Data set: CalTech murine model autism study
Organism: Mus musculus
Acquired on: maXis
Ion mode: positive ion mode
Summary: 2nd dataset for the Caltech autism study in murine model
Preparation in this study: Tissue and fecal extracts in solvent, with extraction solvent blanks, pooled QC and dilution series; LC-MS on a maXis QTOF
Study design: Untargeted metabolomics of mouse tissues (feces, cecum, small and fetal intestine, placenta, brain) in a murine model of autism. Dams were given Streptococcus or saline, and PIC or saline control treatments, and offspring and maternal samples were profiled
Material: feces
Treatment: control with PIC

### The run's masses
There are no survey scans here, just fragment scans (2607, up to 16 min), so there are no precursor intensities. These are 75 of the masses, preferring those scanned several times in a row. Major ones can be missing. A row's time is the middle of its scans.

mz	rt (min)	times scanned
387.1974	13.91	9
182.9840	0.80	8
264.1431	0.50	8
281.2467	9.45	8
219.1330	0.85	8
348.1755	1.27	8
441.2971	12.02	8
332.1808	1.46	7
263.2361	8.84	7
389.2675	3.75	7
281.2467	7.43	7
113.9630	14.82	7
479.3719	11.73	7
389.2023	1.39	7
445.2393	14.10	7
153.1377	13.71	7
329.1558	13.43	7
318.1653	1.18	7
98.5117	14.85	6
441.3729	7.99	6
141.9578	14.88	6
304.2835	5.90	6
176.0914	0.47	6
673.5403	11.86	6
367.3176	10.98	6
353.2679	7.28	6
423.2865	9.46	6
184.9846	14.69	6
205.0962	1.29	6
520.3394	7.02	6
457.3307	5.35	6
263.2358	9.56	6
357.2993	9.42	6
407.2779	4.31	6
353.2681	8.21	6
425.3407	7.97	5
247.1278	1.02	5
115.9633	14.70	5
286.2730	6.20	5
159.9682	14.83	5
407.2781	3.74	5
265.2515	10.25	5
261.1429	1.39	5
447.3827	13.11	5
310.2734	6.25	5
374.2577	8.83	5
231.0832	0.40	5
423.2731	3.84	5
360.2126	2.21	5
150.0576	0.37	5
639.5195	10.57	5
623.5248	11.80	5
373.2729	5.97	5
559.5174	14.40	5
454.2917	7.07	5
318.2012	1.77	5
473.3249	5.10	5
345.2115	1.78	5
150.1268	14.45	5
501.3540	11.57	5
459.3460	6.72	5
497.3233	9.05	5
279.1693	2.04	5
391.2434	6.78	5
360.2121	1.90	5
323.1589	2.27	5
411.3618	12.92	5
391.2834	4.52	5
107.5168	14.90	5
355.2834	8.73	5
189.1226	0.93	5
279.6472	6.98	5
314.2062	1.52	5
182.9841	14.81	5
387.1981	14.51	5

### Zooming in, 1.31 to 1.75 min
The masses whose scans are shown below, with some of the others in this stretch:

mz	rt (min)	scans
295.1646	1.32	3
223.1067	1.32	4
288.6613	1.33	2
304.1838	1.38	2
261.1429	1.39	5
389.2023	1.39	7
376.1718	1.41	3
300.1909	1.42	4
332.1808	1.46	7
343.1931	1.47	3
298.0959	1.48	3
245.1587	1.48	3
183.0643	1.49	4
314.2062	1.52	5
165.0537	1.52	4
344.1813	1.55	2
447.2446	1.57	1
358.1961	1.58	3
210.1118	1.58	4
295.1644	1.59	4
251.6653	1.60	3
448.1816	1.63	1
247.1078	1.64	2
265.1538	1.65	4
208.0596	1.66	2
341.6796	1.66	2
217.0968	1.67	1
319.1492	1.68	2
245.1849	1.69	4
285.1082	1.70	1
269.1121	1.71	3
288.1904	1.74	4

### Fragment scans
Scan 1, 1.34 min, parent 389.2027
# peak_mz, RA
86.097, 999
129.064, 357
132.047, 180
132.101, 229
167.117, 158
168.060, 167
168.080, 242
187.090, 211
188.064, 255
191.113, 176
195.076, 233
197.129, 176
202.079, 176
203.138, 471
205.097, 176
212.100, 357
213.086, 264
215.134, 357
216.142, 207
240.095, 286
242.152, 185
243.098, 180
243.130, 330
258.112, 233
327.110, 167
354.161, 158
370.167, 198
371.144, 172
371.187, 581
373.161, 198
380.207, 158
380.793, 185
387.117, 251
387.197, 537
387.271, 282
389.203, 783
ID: Tentative composition C16H29N4O7+. A better scan would help confirm this.

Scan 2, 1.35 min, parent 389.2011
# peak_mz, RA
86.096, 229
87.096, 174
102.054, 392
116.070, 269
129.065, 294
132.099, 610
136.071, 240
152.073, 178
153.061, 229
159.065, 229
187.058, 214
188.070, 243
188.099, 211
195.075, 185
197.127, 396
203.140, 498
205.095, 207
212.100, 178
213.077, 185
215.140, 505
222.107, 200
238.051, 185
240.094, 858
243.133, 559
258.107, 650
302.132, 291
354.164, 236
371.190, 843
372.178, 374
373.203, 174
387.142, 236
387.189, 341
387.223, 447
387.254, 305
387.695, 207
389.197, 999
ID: Losses from the precursor: H2O to 371.190, H2O + NH3 to 354.164. Low-mass fragments fit 129.065 C5H9N2O2+, 116.070 C5H10NO2+, 102.054 C4H8NO2+, 86.096 C5H12N+.

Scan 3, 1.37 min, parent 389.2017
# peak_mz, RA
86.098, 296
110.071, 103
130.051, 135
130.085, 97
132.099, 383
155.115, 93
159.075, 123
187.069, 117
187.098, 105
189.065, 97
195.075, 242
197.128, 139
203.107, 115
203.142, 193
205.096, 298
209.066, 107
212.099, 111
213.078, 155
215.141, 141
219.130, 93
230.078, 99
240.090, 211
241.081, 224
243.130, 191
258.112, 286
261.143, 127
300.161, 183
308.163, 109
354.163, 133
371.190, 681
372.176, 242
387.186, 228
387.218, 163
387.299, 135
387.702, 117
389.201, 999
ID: Tentative composition C16H29N4O7+.
Peak formulas, by exact mass: 110.071 = C5H8N3+; 130.085 = C6H12NO2+; 159.075 = C6H11N2O3+; 187.098 = C12H13NO+•; 189.065 = C10H9N2O2+; 195.075 = C9H11N2O3+; 197.128 = C10H17N2O2+; 203.142 = C14H19O+; 205.096 = C11H13N2O2+; 209.066 = C8H9N4O3+; 213.078 = C13H11NO2+•; 230.078 = C10H14O6+•; 241.081 = C10H13N2O5+; 258.112 = C15H16NO3+; 261.143 = C11H21N2O5+; 354.163 = C16H24N3O6+ (loss of H2O + NH3); 371.190 = C16H27N4O6+ (loss of H2O); 372.176 = C16H26N3O7+ (loss of NH3); 389.201 = C16H29N4O7+ (precursor)

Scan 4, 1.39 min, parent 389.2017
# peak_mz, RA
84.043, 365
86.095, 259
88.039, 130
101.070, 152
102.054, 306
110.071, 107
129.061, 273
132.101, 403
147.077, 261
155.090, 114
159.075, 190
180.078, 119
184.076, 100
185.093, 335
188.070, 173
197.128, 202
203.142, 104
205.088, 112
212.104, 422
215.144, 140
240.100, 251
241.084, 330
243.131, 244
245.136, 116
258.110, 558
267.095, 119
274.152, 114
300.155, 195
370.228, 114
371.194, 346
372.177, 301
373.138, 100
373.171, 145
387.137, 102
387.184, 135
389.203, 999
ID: Tentative composition C16H29N4O7+.
Peak formulas, by exact mass: 84.043 = C4H6NO+; 86.095 = C5H12N+; 88.039 = C3H6NO2+; 101.070 = C4H9N2O+; 102.054 = C4H8NO2+; 110.071 = C5H8N3+; 132.101 = C6H14NO2+; 159.075 = C6H11N2O3+; 188.070 = C11H10NO2+; 197.128 = C10H17N2O2+; 203.142 = C14H19O+; 205.088 = C15H11N+•; 240.100 = C15H14NO2+; 258.110 = C15H16NO3+; 373.171 = C15H25N4O7+ (loss of CH4); 389.203 = C16H29N4O7+ (precursor)
Possible structures for C16H28N4O7 [M+H]+ (probability): Glu-Gln-Leu, CC(C)CC(NC(=O)C(CCC(N)=O)NC(=O)C(N)CCC(=O)O)C(=O)O, p=0.06; Gln-Glu-Ile, CCC(C)C(NC(=O)C(CCC(=O)O)NC(=O)C(N)CCC(N)=O)C(=O)O, p=0.06; none of these, p=0.88

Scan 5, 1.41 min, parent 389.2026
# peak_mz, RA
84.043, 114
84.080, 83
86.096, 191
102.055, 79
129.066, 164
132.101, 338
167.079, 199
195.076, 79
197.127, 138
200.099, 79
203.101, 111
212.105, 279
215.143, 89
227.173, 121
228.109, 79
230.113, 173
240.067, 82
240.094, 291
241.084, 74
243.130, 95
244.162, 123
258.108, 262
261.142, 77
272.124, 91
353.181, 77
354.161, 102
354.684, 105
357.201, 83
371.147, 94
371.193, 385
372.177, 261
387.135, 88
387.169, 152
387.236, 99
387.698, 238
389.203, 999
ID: Tentative composition C16H29N4O7+. A better scan would help confirm this.
Peak formulas, by exact mass: 84.080 = C5H10N+; 86.096 = C5H12N+; 102.055 = C4H8NO2+; 129.066 = C5H9N2O2+; 132.101 = C6H14NO2+; 195.076 = C9H11N2O3+; 197.127 = C10H17N2O2+; 203.101 = C8H15N2O4+; 212.105 = C14H14NO+; 228.109 = C10H16N2O4+•; 230.113 = C9H16N3O4+; 243.130 = C6H19N4O6+; 258.108 = C10H16N3O5+; 261.142 = C11H21N2O5+; 353.181 = C16H25N4O5+ (loss of 2 H2O); 389.203 = C16H29N4O7+ (precursor)

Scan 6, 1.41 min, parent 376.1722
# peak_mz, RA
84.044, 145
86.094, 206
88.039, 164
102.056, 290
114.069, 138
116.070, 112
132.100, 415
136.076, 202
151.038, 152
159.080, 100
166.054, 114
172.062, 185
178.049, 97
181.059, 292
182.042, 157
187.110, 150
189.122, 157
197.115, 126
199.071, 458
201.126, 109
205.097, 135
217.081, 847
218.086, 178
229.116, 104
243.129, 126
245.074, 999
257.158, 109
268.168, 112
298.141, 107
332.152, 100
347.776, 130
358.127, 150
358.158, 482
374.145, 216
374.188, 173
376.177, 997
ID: Low-mass fragments fit 116.070 C5H10NO2+, 88.039 C3H6NO2+, 84.044 C4H6NO+.

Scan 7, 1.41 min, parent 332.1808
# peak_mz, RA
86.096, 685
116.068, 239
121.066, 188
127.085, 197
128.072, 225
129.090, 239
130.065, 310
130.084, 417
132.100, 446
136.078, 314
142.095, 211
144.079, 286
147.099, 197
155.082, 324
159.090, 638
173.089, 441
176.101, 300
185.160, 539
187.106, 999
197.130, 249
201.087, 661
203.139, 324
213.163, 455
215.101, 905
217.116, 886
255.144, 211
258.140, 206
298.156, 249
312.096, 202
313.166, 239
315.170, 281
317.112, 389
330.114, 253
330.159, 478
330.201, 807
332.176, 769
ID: Losses from the precursor: C5H7NO3 to 203.139. Low-mass fragments fit 130.065 C9H8N+, 86.096 C5H12N+.

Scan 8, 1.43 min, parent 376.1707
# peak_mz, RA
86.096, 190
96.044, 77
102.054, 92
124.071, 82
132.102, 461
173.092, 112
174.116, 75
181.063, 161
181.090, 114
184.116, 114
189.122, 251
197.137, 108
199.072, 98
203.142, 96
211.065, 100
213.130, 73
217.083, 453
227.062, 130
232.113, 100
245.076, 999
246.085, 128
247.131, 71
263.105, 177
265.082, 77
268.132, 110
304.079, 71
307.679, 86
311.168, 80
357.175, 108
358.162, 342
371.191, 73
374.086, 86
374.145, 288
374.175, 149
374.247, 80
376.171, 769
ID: Tentative composition C15H26N3O8+.

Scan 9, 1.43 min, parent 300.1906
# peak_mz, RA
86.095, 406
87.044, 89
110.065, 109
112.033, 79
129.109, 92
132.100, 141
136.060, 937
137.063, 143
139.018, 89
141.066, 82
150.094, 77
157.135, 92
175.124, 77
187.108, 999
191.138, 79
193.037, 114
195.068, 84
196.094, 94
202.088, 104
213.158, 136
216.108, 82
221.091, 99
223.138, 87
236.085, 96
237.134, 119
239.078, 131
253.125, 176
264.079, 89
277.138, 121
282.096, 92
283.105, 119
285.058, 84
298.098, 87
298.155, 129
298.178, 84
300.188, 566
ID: Low-mass fragments fit 87.044 C4H7O2+, 86.095 C5H12N+.

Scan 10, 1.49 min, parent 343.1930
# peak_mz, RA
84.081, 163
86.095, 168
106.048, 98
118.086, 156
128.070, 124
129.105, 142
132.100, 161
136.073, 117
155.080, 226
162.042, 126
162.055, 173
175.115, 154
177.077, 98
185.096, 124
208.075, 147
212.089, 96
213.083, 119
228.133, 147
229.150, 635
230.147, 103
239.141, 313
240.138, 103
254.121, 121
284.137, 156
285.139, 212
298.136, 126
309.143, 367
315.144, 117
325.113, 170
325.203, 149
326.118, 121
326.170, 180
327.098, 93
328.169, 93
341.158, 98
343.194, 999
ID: Low-mass fragments fit 118.086 C5H12NO2+, 84.081 C5H10N+.

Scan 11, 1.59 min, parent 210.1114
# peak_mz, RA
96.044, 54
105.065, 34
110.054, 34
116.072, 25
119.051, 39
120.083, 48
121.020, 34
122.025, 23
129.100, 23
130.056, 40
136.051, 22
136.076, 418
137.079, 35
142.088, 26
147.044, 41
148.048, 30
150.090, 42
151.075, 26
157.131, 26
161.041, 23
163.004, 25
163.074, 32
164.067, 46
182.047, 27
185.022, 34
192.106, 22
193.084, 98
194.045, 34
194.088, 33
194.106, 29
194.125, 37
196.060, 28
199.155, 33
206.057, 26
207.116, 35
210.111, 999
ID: Ion C11H16NO3+, likely [M+H]+ of C11H15NO3; structure open.
Peak formulas, by exact mass: 96.044 = C5H6NO+; 136.076 = C8H10NO+ (loss of C3H6O2); 147.044 = C9H7O2+; 150.090 = C9H12NO+ (loss of C2H4O2); 151.075 = C9H11O2+ (loss of C2H5NO); 163.074 = C10H11O2+ (loss of CH5NO); 210.111 = C11H16NO3+ (precursor)
Possible structures for C11H15NO3 [M+H]+ (probability): Tyrosine ethyl ester, CCOC(=O)C(N)Cc1ccc(O)cc1, p=0.10; none of these, p=0.90

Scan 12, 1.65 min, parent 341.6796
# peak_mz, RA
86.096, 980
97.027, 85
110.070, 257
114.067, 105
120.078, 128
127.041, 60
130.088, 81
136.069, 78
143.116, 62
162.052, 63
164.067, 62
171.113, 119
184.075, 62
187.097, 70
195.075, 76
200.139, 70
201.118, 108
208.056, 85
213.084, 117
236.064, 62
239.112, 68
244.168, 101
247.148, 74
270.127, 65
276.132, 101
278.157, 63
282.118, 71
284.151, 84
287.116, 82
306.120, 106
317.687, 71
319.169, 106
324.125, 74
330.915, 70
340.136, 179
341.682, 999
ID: Low-mass fragments fit 110.070 C5H8N3+, 86.096 C5H12N+.

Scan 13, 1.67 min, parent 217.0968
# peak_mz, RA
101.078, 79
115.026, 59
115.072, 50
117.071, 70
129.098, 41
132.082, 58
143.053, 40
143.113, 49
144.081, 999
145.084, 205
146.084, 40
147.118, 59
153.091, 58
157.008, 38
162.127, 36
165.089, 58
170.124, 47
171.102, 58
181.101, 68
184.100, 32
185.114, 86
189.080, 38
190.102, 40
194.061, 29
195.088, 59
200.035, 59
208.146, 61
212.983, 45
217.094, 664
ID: Candidate ion formulas, none certain: C12H13N2O2+ 0.11. Low-mass fragments fit 144.081 C10H10N+.

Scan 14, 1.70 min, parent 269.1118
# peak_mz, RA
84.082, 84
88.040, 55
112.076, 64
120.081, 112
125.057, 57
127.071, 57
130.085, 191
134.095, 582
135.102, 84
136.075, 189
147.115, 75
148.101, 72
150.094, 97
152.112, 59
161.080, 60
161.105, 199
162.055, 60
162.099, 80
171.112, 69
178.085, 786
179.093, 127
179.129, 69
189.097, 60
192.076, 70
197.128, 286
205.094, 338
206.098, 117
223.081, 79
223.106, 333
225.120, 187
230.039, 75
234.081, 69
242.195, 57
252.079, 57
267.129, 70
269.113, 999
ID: Ion C12H17N2O5+, likely [M+H]+ of C12H16N2O5; structure open. Class: Carboxylic acids and derivatives.
Peak formulas, by exact mass: 130.085 = C6H12NO2+; 134.095 = C9H12N+; 136.075 = C8H10NO+; 161.080 = C7H13O4+; 171.112 = C8H15N2O2+ (loss of C4H2O3); 178.085 = C10H12NO2+ (loss of C2H5NO3); 179.093 = C10H13NO2+•; 197.128 = C10H17N2O2+ (loss of C2O3); 223.106 = C11H15N2O3+ (loss of CH2O2); 269.113 = C12H17N2O5+ (precursor)
Possible structures for C12H16N2O5 [M+H]+ (probability): NC(CCCCn1c(C=O)ccc1C(=O)O)C(=O)O (in silico), p=0.18; none of these, p=0.82

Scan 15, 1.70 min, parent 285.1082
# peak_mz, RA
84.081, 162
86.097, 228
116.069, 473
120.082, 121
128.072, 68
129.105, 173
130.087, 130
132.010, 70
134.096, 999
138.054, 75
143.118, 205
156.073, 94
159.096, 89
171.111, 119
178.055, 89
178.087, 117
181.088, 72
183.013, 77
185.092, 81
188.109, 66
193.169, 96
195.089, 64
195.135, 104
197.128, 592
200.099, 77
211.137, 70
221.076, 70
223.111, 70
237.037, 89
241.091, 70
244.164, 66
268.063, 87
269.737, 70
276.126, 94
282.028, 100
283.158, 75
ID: Low-mass fragments fit 143.118 C7H15N2O+, 86.097 C5H12N+, 84.081 C5H10N+.

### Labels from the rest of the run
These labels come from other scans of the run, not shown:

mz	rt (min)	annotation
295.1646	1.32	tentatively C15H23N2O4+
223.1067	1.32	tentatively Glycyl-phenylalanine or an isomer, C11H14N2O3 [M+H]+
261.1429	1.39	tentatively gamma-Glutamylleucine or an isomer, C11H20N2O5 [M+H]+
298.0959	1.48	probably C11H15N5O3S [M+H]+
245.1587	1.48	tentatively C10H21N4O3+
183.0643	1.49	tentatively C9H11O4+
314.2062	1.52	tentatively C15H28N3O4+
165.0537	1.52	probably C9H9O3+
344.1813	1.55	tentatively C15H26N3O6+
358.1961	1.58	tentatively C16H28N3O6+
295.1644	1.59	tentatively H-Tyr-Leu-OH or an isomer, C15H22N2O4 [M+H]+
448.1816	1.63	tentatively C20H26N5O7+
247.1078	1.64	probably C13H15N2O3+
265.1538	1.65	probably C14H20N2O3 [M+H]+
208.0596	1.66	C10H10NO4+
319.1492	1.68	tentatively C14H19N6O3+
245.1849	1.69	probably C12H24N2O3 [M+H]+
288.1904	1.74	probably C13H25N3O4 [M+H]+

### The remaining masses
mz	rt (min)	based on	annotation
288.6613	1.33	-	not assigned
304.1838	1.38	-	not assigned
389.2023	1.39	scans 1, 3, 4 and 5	tentatively C16H29N4O7+
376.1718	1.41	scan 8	tentatively C15H26N3O8+
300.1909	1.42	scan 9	not assigned
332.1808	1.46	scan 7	not assigned
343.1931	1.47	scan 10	not assigned
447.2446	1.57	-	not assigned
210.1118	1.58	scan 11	probably C11H15NO3 [M+H]+
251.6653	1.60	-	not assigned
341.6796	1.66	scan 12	not assigned
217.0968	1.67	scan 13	not assigned
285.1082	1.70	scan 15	not assigned
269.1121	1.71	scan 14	probably C12H16N2O5 [M+H]+